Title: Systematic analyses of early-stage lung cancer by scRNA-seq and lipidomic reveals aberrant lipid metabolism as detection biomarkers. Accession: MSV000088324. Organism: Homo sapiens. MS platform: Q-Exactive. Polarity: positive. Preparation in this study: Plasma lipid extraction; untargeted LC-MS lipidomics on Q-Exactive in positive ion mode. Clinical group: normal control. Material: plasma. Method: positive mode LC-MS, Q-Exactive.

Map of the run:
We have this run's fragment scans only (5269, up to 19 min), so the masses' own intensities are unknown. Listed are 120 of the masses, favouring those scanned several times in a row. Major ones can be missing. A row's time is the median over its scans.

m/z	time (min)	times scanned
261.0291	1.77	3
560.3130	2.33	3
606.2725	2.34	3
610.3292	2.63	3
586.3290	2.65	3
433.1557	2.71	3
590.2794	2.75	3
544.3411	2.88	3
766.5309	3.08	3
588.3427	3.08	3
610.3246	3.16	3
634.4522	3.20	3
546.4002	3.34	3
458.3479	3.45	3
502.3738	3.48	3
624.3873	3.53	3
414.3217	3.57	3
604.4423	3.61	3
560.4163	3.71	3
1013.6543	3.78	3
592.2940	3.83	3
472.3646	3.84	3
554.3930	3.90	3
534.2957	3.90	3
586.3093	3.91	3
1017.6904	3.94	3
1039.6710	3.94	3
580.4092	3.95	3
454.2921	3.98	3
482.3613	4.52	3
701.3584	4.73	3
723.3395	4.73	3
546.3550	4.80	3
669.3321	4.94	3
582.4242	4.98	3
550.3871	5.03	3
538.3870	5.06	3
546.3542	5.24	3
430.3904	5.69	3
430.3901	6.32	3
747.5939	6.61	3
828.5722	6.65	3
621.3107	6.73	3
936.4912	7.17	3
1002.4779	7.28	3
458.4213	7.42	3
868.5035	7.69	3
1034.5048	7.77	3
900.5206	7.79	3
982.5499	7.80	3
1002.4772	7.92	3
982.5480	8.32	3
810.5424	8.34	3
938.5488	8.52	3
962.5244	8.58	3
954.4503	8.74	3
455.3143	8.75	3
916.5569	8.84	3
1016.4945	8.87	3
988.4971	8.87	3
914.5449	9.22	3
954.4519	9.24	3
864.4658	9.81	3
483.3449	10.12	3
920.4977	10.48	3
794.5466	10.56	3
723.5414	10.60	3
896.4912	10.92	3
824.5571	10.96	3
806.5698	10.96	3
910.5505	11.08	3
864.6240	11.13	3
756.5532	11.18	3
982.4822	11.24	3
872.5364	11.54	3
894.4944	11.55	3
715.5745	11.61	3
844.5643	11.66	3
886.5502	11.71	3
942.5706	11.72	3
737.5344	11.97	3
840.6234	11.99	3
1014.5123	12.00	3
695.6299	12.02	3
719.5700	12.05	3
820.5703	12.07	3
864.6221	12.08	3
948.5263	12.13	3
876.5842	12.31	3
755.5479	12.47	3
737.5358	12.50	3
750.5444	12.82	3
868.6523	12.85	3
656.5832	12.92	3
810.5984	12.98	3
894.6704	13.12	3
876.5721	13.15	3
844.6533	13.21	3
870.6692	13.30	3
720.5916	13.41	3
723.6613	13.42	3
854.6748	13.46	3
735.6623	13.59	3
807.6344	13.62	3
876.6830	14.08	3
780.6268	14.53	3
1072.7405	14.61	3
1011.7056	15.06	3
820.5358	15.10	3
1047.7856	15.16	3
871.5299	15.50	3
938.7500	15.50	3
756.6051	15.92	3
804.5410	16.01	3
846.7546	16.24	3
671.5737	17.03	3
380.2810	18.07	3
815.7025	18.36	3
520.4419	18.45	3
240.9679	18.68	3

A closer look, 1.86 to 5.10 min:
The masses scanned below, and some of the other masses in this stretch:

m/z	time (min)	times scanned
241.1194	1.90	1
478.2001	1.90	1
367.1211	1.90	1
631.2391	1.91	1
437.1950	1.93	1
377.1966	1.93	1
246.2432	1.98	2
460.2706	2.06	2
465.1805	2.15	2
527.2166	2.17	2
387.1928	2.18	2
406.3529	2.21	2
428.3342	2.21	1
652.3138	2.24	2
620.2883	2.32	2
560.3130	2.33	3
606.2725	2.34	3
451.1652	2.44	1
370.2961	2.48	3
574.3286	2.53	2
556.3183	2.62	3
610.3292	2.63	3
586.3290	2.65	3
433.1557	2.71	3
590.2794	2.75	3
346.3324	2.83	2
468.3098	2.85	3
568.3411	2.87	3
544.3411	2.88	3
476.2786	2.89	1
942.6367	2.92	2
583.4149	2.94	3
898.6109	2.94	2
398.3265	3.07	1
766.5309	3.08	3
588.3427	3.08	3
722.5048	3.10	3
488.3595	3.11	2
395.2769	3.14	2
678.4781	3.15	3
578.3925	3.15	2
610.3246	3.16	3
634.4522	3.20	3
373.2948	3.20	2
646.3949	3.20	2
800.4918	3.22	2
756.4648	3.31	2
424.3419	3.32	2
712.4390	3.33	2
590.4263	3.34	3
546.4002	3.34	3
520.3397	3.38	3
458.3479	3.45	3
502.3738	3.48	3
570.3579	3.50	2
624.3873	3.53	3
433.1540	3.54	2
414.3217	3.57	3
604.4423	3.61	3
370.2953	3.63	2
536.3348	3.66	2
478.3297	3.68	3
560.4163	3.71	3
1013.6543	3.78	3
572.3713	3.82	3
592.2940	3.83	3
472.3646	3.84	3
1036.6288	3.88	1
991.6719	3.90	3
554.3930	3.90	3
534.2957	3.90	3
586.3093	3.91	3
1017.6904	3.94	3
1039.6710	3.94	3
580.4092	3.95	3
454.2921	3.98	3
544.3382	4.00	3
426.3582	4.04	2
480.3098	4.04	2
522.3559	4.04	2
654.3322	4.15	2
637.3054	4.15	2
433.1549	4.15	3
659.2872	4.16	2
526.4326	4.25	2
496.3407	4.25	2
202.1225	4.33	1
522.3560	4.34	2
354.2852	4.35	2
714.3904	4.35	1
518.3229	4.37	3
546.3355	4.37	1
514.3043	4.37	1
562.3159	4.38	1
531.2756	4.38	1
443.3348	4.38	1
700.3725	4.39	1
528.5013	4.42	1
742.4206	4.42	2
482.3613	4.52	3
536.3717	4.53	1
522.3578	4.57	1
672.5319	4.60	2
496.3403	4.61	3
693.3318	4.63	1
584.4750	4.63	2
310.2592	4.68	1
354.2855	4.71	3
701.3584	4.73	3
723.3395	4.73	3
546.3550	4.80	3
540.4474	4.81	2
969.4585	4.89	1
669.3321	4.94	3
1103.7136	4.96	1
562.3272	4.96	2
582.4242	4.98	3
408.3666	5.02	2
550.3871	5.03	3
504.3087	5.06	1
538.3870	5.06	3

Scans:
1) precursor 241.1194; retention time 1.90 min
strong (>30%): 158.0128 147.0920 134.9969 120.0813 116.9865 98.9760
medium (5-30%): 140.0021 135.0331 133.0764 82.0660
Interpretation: Likely calcium adduct ion: CaC5H21N4O4+.

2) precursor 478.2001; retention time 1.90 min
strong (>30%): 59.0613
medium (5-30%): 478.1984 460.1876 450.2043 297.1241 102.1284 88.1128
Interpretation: Best ion formula, uncertain: C26H28N3O6+. This scan alone may not settle the call.
Annotated peaks: 59.0613 C2H7N2+; 88.1128 C5H14N+; 102.1284 C6H16N+; 297.1241 C17H17N2O3+ (C9H11NO3 lost); 450.2043 C25H28N3O5+ (CO lost); 460.1876 C26H26N3O5+ (H2O lost); 478.1984 C26H28N3O6+ (precursor)

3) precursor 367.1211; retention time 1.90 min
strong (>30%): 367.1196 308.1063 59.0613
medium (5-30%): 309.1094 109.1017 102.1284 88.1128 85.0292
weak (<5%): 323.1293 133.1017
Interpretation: Fragments with one fitting formula: 133.1017 C10H13+, 109.1017 C8H13+, 102.1284 C6H16N+, 88.1128 C5H14N+, 85.0292 C4H5O2+, 59.0613 C2H7N2+. Formula: undetermined. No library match.

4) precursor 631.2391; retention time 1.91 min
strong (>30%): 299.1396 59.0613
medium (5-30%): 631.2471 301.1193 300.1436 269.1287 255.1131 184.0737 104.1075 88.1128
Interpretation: Best ion formula, uncertain: C33H35N4O9+. Likely class: Tetrapyrroles and derivatives.
Annotated peaks: 59.0613 C2H7N2+; 88.1128 C5H14N+; 104.1075 C5H14NO+; 255.1131 C15H15N2O2+; 269.1287 C16H17N2O2+; 299.1396 C17H19N2O3+; 301.1193 C16H17N2O4+; 631.2471 C33H35N4O9+ (precursor)

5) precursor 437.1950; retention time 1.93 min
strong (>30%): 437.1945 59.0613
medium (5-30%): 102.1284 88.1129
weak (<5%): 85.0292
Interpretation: Fragments with one fitting formula: 102.1284 C6H16N+, 88.1129 C5H14N+, 85.0292 C4H5O2+, 59.0613 C2H7N2+. Formula: undetermined. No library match.

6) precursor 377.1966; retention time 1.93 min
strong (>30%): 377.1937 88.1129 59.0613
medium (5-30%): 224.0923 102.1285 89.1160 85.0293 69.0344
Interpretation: Best ion formula, uncertain: C21H29O6+. The call may need more than this one scan. Some main peaks are unassigned, so the spectrum may be mixed.

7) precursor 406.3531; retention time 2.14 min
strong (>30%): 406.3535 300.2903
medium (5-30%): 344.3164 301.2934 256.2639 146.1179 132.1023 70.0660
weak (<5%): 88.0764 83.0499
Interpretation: The ion is C22H48NO5+. Likely class: Organonitrogen compounds.
Annotated peaks: 70.0660 C4H8N+; 83.0499 C5H7O+; 88.0764 C4H10NO+; 132.1023 C6H14NO2+; 146.1179 C7H16NO2+; 256.2639 C16H34NO+ (C6H14O4 lost); 300.2903 C18H38NO2+ (C4H10O3 lost); 344.3164 C20H42NO3+ (C2H6O2 lost); 406.3535 C22H48NO5+ (precursor)

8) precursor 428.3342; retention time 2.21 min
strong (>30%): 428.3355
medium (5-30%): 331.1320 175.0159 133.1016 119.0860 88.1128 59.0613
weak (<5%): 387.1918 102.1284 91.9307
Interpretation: [M+Na]+ of C22H47NO5; a weak lead is CCCCCCCCCCCCN(CCOCCO)CCOCCOCCO or something close to it. Likely class: Organonitrogen compounds. Another ion of the same compound would help confirm this.
Annotated peaks: 88.1128 C5H14N+; 102.1284 C6H16N+; 119.0860 C9H11+; 133.1016 C10H13+; 428.3355 C22H47NNaO5+ (precursor)

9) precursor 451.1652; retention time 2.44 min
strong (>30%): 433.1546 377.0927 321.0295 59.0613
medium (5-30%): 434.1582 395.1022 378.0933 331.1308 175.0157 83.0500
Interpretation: The ion is best explained as C18H21F2N8O4+.
Annotated peaks: 59.0613 C2H7N2+; 83.0500 C5H7O+; 377.0927 C14H11F2N8O3+ (C4H10O lost); 395.1022 C14H13F2N8O4+ (C4H8 lost); 433.1546 C18H19F2N8O3+ (H2O lost)

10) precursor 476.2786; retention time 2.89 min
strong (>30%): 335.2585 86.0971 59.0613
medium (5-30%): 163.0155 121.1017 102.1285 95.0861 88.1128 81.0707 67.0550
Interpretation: LPE 18:3, C23H42NO7P, [M+H]+; lysophosphatidylethanolamine by its class-specific fragments.
Annotated peaks: 67.0550 C5H7+; 81.0707 C6H9+; 88.1128 C5H14N+; 95.0861 C7H11+; 102.1285 C6H16N+; 121.1017 C9H13+; 163.0155 C5H8O4P+; 335.2585 C21H35O3+ (C2H8NO4P lost)

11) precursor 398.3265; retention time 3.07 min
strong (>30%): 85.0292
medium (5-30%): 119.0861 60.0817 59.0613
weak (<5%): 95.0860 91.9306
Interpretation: The ion is C23H44NO4+. Likely class: Fatty Acyls.
Annotated peaks: 60.0817 C3H10N+; 85.0292 C4H5O2+; 95.0860 C7H11+; 119.0861 C9H11+

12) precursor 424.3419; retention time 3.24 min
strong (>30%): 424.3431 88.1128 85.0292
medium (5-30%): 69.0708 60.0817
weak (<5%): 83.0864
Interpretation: The ion is C25H46NO4+. Likely class: Fatty Acyls.
Annotated peaks: 60.0817 C3H10N+; 69.0708 C5H9+; 83.0864 C6H11+; 85.0292 C4H5O2+; 88.1128 C5H14N+; 424.3431 C25H46NO4+ (precursor)

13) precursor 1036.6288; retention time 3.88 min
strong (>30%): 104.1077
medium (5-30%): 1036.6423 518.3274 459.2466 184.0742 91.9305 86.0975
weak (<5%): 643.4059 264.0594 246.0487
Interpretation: Fragments with one fitting formula: 104.1077 C5H14NO+, 86.0975 C5H12N+. Often a marker: 104.1077 (choline); isomers are possible. Formula: undetermined. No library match.

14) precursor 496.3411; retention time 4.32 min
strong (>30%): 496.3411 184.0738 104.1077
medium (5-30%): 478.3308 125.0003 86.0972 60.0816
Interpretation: lysophosphatidylcholine; LPC 16:0; C24H50NO7P; [M+H]+.
Annotated peaks: 60.0816 C3H10N+; 86.0972 C5H12N+; 104.1077 C5H14NO+; 125.0003 C2H6O4P+; 478.3308 C24H49NO6P+ (H2O lost); 496.3411 C24H51NO7P+ (precursor)

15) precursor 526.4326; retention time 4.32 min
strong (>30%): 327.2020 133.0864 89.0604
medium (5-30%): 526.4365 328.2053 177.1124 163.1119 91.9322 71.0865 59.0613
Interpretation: Likely formula C27H56O8 ([M+NH4]+, ion C27H60NO8+). Likely class: Organooxygen compounds.
Possible structures for C27H56O8 [M+NH4]+ (probability): CCCCCCCCCCCCCOCCOCCOCCOCCOCCOCCOCCO 19%; CCCCCCCCCCCC(C)OCCOCCOCCOCCOCCOCCOCCO (in silico) 10%; other 71%
Annotated peaks: 71.0865 C5H11+; 163.1119 C11H15O+; 327.2020 C14H31O8+ (C13H29N lost); 526.4365 C27H60NO8+ (precursor)

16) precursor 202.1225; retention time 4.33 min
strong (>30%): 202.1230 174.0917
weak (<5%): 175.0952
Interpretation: The ion is C13H16NO+. Likely class: Quinolines and derivatives.
Annotated peaks: 174.0917 C11H12NO+ (C2H4 lost); 202.1230 C13H16NO+ (precursor)

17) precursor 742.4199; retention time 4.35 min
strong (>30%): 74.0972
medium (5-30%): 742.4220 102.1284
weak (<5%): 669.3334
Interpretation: Fragments with one fitting formula: 102.1284 C6H16N+, 74.0972 C4H12N+. Formula: undetermined. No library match.

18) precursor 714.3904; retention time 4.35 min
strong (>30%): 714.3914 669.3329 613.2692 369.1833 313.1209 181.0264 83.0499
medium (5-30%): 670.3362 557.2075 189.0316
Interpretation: Mass differences fit C2H7N to 669.3329. Formula: undetermined. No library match.

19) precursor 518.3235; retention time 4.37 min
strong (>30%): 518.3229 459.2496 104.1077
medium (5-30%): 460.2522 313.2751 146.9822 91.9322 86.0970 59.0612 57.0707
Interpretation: [M+Na]+ of LPC 16:0, C24H50NO7P; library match, given at the level the spectrum supports. Belongs to lysophosphatidylcholine.
Annotated peaks: 57.0707 C4H9+; 86.0970 C5H12N+; 104.1077 C5H14NO+; 146.9822 C2H5NaO4P+; 313.2751 C19H37O3+; 459.2496 C21H41NaO7P+ (C3H9N lost); 518.3229 C24H50NNaO7P+ (precursor)

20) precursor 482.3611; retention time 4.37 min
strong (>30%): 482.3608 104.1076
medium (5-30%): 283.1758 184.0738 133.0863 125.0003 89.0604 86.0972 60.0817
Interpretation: [M+H]+ of C24H52NO6P. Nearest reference: LPC O-16:0; the fit is partial. Belongs to ether lysophosphatidylcholine.
Annotated peaks: 60.0817 C3H10N+; 86.0972 C5H12N+; 104.1076 C5H14NO+; 125.0003 C2H6O4P+; 482.3608 C24H53NO6P+ (precursor)

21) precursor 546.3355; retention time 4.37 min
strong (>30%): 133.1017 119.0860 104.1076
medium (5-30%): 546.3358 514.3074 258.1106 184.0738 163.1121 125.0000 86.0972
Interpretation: Fragments with one fitting formula: 133.1017 C10H13+, 119.0860 C9H11+, 104.1076 C5H14NO+, 86.0972 C5H12N+. Often a marker: 104.1076 (choline); isomers are possible. Formula: undetermined. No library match.

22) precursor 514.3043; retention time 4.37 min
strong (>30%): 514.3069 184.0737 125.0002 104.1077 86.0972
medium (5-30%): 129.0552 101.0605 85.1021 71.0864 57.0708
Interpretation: Fragments with one fitting formula: 104.1077 C5H14NO+, 86.0972 C5H12N+, 85.1021 C6H13+, 71.0864 C5H11+, 57.0708 C4H9+. Often a marker: 104.1077 (choline); isomers are possible. Formula: undetermined. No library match.

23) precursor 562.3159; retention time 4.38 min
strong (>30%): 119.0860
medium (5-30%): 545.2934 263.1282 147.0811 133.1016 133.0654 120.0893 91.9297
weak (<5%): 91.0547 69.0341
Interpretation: Mass differences fit NH3 to 545.2934. Fragments with one fitting formula: 133.1016 C10H13+, 119.0860 C9H11+. Formula: undetermined. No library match.

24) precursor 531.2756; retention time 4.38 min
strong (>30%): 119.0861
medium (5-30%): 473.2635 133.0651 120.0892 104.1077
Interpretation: Fragments with one fitting formula: 119.0861 C9H11+, 104.1077 C5H14NO+. Candidate ion formulas, none certain: C21H43N2O13+ 0.12. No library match.

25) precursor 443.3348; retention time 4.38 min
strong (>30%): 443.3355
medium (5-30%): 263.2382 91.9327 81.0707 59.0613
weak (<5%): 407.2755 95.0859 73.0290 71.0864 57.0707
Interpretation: Best ion formula, uncertain: C23H48NaO6+. Another ion of the same compound would help confirm this.

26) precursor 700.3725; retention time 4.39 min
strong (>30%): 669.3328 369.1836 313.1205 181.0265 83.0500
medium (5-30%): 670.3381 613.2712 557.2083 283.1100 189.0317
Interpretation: Mass differences fit CH5N to 669.3328. Formula: undetermined. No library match.

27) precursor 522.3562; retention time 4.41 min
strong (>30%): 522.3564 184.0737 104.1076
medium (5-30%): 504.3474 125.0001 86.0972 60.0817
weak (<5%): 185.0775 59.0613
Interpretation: Fragments are those of a lysophosphatidylcholine. Mass fits LPC 18:1, C26H52NO7P, as [M+H]+.
Annotated peaks: 60.0817 C3H10N+; 86.0972 C5H12N+; 104.1076 C5H14NO+; 125.0001 C2H6O4P+; 504.3474 C26H51NO6P+ (H2O lost); 522.3564 C26H53NO7P+ (precursor)

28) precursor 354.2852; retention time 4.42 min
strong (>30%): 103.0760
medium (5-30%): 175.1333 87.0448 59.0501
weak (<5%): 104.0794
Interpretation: Likely formula C17H36O6 ([M+NH4]+, ion C17H40NO6+). Likely class: Organooxygen compounds.
Possible structures for C17H36O6 [M+NH4]+ (probability): CCCCOCCOCCOCOCCOCCOCCCC 42%; other 58%
Annotated peaks: 59.0501 C3H7O+; 87.0448 C4H7O2+; 103.0760 C5H11O2+; 175.1333 C9H19O3+

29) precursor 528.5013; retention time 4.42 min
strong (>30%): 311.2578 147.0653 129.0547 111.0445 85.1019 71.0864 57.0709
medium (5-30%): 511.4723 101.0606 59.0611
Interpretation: Likely formula C32H62O4 ([M+NH4]+, ion C32H66NO4+).
Possible structures for C32H62O4 [M+NH4]+ (probability): bis(11-methyldodecyl) hexanedioate, CC(C)CCCCCCCCCCOC(=O)CCCCC(=O)OCCCCCCCCCCC(C)C 23%; ditridecyl hexanedioate, CCCCCCCCCCCCCOC(=O)CCCCC(=O)OCCCCCCCCCCCCC 6%; bis(3-butylnonyl) hexanedioate, CCCCCCC(CCCC)CCOC(=O)CCCCC(=O)OCCC(CCCC)CCCCCC 5%; other 66%
Annotated peaks: 57.0709 C4H9+; 71.0864 C5H11+; 85.1019 C6H13+; 101.0606 C5H9O2+; 111.0445 C6H7O2+; 129.0547 C6H9O3+; 147.0653 C6H11O4+; 511.4723 C32H63O4+ (NH3 lost)

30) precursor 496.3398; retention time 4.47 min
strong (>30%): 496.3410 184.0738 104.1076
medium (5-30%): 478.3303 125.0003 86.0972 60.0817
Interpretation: lysophosphatidylcholine; LPC 16:0; C24H50NO7P; [M+H]+. The spectrum gives chain length, not branching or attachment site.
Annotated peaks: 60.0817 C3H10N+; 86.0972 C5H12N+; 104.1076 C5H14NO+; 125.0003 C2H6O4P+; 478.3303 C24H49NO6P+ (H2O lost); 496.3410 C24H51NO7P+ (precursor)

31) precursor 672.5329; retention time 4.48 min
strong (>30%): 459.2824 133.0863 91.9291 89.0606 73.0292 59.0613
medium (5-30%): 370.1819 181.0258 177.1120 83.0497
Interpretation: Fragments with one fitting formula: 89.0606 C4H9O2+, 73.0292 C3H5O2+, 59.0613 C2H7N2+. Often a marker: 89.0606 (polyethylene glycol unit); isomers are possible. Formula: undetermined. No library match.

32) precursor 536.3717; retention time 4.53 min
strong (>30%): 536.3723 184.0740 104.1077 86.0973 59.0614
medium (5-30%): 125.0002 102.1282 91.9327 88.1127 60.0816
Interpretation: LPC 19:1, C27H54NO7P, [M+H]+; lysophosphatidylcholine by its class-specific fragments.
Annotated peaks: 60.0816 C3H10N+; 86.0973 C5H12N+; 88.1127 C5H14N+; 102.1282 C6H16N+; 104.1077 C5H14NO+; 125.0002 C2H6O4P+; 536.3723 C27H55NO7P+ (precursor)

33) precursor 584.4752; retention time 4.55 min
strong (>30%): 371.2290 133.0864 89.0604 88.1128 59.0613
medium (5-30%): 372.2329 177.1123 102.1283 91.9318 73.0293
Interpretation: The ion is C30H66NO9+.
Annotated peaks: 73.0293 C3H5O2+; 89.0604 C4H9O2+; 133.0864 C6H13O3+; 177.1123 C8H17O4+; 371.2290 C16H35O9+

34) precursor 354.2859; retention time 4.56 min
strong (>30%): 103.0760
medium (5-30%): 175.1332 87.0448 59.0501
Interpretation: Likely formula C17H36O6 ([M+NH4]+, ion C17H40NO6+). Likely class: Organooxygen compounds.
Possible structures for C17H36O6 [M+NH4]+ (probability): CCCCOCCOCCOCOCCOCCOCCCC 42%; other 58%
Annotated peaks: 59.0501 C3H7O+; 87.0448 C4H7O2+; 103.0760 C5H11O2+; 175.1332 C9H19O3+

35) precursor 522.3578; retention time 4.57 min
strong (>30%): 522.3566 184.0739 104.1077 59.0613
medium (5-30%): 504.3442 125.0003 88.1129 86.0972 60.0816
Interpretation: Fragments are those of a lysophosphatidylcholine. Mass fits LPC 18:1, C26H52NO7P, as [M+H]+.
Annotated peaks: 60.0816 C3H10N+; 86.0972 C5H12N+; 88.1129 C5H14N+; 104.1077 C5H14NO+; 125.0003 C2H6O4P+; 504.3442 C26H51NO6P+ (H2O lost); 522.3566 C26H53NO7P+ (precursor)

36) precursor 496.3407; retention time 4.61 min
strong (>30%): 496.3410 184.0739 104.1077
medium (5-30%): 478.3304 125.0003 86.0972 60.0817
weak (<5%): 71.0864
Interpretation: lysophosphatidylcholine; LPC 16:0; C24H50NO7P; [M+H]+.
Annotated peaks: 60.0817 C3H10N+; 71.0864 C5H11+; 86.0972 C5H12N+; 104.1077 C5H14NO+; 125.0003 C2H6O4P+; 478.3304 C24H49NO6P+ (H2O lost); 496.3410 C24H51NO7P+ (precursor)

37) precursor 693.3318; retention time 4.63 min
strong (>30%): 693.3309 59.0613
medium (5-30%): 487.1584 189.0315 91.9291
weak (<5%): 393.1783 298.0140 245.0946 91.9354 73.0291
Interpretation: Fragments with one fitting formula: 73.0291 C3H5O2+, 59.0613 C2H7N2+. Formula: undetermined. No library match.

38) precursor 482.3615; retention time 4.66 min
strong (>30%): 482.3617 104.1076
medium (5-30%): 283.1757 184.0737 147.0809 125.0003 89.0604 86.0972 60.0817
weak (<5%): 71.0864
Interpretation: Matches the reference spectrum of LPC O-16:0: C24H52NO6P, ion [M+H]+. Belongs to ether lysophosphatidylcholine.
Annotated peaks: 60.0817 C3H10N+; 71.0864 C5H11+; 86.0972 C5H12N+; 104.1076 C5H14NO+; 125.0003 C2H6O4P+; 482.3617 C24H53NO6P+ (precursor)

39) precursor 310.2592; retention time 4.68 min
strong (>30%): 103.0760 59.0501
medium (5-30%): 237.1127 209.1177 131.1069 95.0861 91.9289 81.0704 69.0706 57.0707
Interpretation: Likely formula C15H32O5 ([M+NH4]+, ion C15H36NO5+).
Possible structures for C15H32O5 [M+NH4]+ (probability): CCCCOCCOCCOCOCCOCCCC (in silico) 19%; other 81%
Annotated peaks: 57.0707 C4H9+; 59.0501 C3H7O+; 69.0706 C5H9+; 81.0704 C6H9+; 95.0861 C7H11+; 103.0760 C5H11O2+; 131.1069 C7H15O2+

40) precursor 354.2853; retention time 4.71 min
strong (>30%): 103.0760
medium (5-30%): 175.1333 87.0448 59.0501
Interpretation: Likely formula C17H36O6 ([M+NH4]+, ion C17H40NO6+). Likely class: Organooxygen compounds.
Possible structures for C17H36O6 [M+NH4]+ (probability): CCCCOCCOCCOCOCCOCCOCCCC 42%; other 58%
Annotated peaks: 59.0501 C3H7O+; 87.0448 C4H7O2+; 103.0760 C5H11O2+; 175.1333 C9H19O3+

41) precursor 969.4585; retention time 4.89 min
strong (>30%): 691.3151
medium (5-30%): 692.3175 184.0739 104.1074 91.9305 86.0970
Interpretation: Fragments with one fitting formula: 104.1074 C5H14NO+, 86.0970 C5H12N+. Formula: undetermined. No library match.

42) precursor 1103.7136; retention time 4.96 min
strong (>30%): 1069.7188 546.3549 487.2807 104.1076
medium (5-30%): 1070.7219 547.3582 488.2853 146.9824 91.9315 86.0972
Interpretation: Fragments with one fitting formula: 104.1076 C5H14NO+, 86.0972 C5H12N+. Often a marker: 104.1076 (choline); isomers are possible. Formula: undetermined. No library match.

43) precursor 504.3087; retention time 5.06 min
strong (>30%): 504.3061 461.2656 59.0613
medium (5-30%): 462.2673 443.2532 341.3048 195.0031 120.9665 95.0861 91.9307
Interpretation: The ion is C23H48NNaO7P+. Likely class: Glycerophospholipids.
Annotated peaks: 95.0861 C7H11+; 195.0031 C3H9NaO6P+; 341.3048 C21H41O3+ (C2H7NNaO4P lost); 443.2532 C21H41NaO6P+ (C2H7NO lost); 461.2656 C21H43NaO7P+ (C2H5N lost); 504.3061 C23H48NNaO7P+ (precursor)

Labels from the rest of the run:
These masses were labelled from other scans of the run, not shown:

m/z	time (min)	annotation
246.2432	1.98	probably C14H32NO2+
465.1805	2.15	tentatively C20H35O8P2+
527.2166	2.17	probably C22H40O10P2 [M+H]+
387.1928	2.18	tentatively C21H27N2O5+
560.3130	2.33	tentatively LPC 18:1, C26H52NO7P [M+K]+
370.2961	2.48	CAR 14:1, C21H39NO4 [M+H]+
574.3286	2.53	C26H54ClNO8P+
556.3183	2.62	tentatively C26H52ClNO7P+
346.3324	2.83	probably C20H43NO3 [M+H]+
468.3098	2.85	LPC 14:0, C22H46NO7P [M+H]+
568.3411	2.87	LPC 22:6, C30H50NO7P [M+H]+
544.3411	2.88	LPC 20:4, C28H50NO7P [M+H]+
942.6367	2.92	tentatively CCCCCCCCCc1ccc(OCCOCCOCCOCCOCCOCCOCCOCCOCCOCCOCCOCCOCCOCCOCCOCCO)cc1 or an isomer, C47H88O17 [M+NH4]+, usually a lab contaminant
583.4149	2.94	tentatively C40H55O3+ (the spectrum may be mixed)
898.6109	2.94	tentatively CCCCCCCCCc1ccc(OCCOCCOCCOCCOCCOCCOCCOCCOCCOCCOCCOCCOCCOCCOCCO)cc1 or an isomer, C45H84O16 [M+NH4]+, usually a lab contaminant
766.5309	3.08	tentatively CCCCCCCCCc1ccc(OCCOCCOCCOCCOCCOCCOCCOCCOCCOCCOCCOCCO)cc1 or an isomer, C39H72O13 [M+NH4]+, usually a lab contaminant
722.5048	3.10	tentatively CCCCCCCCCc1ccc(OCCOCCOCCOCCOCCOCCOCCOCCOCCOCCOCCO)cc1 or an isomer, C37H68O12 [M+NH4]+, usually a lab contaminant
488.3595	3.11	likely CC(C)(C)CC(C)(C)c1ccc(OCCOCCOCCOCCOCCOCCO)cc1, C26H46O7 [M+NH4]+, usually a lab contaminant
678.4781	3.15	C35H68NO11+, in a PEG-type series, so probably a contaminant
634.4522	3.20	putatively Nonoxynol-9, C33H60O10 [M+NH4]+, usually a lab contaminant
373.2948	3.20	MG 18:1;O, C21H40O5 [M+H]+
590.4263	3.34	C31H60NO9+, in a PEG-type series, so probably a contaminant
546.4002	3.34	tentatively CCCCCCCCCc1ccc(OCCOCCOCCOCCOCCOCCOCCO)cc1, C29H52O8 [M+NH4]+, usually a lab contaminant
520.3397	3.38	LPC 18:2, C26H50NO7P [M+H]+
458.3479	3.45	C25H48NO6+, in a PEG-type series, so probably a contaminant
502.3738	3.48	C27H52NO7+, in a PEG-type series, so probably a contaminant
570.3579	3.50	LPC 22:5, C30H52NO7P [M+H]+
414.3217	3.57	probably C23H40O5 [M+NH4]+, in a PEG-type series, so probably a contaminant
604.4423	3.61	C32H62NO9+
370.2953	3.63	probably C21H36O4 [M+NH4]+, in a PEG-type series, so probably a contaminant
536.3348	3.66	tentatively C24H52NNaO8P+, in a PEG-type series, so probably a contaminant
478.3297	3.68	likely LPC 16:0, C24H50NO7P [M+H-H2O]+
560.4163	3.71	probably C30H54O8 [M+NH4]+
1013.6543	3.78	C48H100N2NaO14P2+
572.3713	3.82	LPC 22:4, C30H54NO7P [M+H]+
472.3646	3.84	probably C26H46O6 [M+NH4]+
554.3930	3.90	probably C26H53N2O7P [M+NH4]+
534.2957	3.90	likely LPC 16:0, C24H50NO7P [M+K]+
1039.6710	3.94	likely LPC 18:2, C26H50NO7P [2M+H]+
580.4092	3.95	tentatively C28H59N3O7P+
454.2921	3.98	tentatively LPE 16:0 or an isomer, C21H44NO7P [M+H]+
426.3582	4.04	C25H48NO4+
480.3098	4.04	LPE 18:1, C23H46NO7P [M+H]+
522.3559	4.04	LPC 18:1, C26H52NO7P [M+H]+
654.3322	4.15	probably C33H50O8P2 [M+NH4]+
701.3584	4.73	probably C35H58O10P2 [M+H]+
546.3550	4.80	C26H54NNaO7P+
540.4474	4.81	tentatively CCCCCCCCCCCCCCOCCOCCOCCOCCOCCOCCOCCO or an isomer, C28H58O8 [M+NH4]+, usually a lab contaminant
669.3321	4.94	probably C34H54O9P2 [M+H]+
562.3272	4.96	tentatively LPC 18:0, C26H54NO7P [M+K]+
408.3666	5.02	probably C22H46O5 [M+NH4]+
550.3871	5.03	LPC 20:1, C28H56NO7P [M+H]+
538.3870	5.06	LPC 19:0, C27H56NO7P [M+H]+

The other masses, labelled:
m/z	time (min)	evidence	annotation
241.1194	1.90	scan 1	probably a calcium adduct ion
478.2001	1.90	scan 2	tentatively C26H28N3O6+
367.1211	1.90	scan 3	unlabelled
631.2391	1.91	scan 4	tentatively C33H35N4O9+
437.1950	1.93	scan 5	unlabelled
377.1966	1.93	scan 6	tentatively C21H29O6+ (the spectrum may be mixed)
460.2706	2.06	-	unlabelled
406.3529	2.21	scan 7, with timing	probably [M+H]+ of the molecule that gives 428.3342 (tentatively CCCCCCCCCCCCN(CCOCCO)CCOCCOCCO or an isomer), usually a lab contaminant
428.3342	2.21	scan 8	tentatively CCCCCCCCCCCCN(CCOCCO)CCOCCOCCO or an isomer, C22H47NO5 [M+Na]+, usually a lab contaminant
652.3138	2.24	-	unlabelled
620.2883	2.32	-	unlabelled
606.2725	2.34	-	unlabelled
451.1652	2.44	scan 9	C18H21F2N8O4+
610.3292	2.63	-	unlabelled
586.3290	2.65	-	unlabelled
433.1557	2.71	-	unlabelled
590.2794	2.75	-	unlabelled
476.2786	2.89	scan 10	LPE 18:3, C23H42NO7P [M+H]+
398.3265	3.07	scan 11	C23H44NO4+
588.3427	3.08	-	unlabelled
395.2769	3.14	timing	probably [M+Na]+ of the molecule that gives 373.2948 (MG 18:1;O)
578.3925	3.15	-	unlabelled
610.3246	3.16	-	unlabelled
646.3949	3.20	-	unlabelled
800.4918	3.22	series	likely a PEG-type polymer or detergent, one of a series with steps of C2H4O
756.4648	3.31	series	likely a PEG-type polymer or detergent, one of a series with steps of C2H4O
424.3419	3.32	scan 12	C25H46NO4+
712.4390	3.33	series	likely a PEG-type polymer or detergent, one of a series with steps of C2H4O
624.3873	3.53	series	likely a PEG-type polymer or detergent, one of a series with steps of C2H4O
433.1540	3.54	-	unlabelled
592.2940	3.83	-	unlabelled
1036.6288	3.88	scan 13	unlabelled
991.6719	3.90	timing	probably [2M+H]+ of the molecule that gives 534.2957 (likely LPC 16:0)
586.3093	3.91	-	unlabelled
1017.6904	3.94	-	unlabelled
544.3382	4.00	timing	probably [M+Na]+ of the molecule that gives 522.3559 (LPC 18:1)
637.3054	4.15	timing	probably [M+H]+ of the molecule that gives 654.3322 (C33H50O8P2)
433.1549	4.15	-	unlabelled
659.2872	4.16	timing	probably [M+Na]+ of the molecule that gives 654.3322 (C33H50O8P2)
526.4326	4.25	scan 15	probably C27H56O8 [M+NH4]+
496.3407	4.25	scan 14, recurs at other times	LPC 16:0, C24H50NO7P [M+H]+ (perhaps background, or a peak's tail)
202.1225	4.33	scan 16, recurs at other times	C13H16NO+ (perhaps background, or a peak's tail)
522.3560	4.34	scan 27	LPC 18:1, C26H52NO7P [M+H]+
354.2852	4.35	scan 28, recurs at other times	probably C17H36O6 [M+NH4]+ (perhaps background, or a peak's tail)
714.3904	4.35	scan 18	unlabelled
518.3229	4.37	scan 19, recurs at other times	putatively LPC 16:0, C24H50NO7P [M+Na]+ (perhaps background, or a peak's tail)
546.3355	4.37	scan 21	unlabelled
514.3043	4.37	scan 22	unlabelled
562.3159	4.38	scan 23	unlabelled
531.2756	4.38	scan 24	unlabelled
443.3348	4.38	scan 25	tentatively C23H48NaO6+
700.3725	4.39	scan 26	unlabelled
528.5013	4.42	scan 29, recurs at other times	probably C32H62O4 [M+NH4]+ (perhaps background, or a peak's tail)
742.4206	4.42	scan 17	unlabelled
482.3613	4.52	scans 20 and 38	putatively LPC O-16:0, C24H52NO6P [M+H]+
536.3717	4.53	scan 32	LPC 19:1, C27H54NO7P [M+H]+
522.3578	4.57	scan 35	LPC 18:1, C26H52NO7P [M+H]+
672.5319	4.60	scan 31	unlabelled
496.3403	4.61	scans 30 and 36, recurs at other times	LPC 16:0, C24H50NO7P [M+H]+ (perhaps background, or a peak's tail)
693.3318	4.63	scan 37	unlabelled
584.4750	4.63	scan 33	C30H66NO9+
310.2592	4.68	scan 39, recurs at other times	probably C15H32O5 [M+NH4]+ (perhaps background, or a peak's tail)
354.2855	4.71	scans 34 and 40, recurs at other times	probably C17H36O6 [M+NH4]+ (perhaps background, or a peak's tail)
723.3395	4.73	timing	probably [M+Na]+ of the molecule that gives 701.3584 (C35H58O10P2)
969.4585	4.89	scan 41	unlabelled
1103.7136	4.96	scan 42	unlabelled
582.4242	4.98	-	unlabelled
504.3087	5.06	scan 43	C23H48NNaO7P+

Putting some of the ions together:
- At 2.21 min, 2 masses probably come from one molecule, tentatively CCCCCCCCCCCCN(CCOCCO)CCOCCOCCO or an isomer (C22H47NO5), usually a lab contaminant: 428.3342 [M+Na]+ and 406.3529 [M+H]+.
- At 3.20 min, 2 masses probably come from one molecule, MG 18:1;O (C21H40O5): 373.2948 [M+H]+ and 395.2769 [M+Na]+.
- At 3.90 min, 2 masses probably come from one molecule, likely LPC 16:0 (C24H50NO7P): 534.2957 [M+K]+ and 991.6719 [2M+H]+.
- At 4.04 min, 2 masses probably come from one molecule, LPC 18:1 (C26H52NO7P): 522.3559 [M+H]+ and 544.3382 [M+Na]+.
- At 4.15 min, 3 masses probably come from one molecule, C33H50O8P2: 654.3322 [M+NH4]+, 637.3054 [M+H]+ and 659.2872 [M+Na]+.
- At 4.73 min, 2 masses probably come from one molecule, C35H58O10P2: 701.3584 [M+H]+ and 723.3395 [M+Na]+.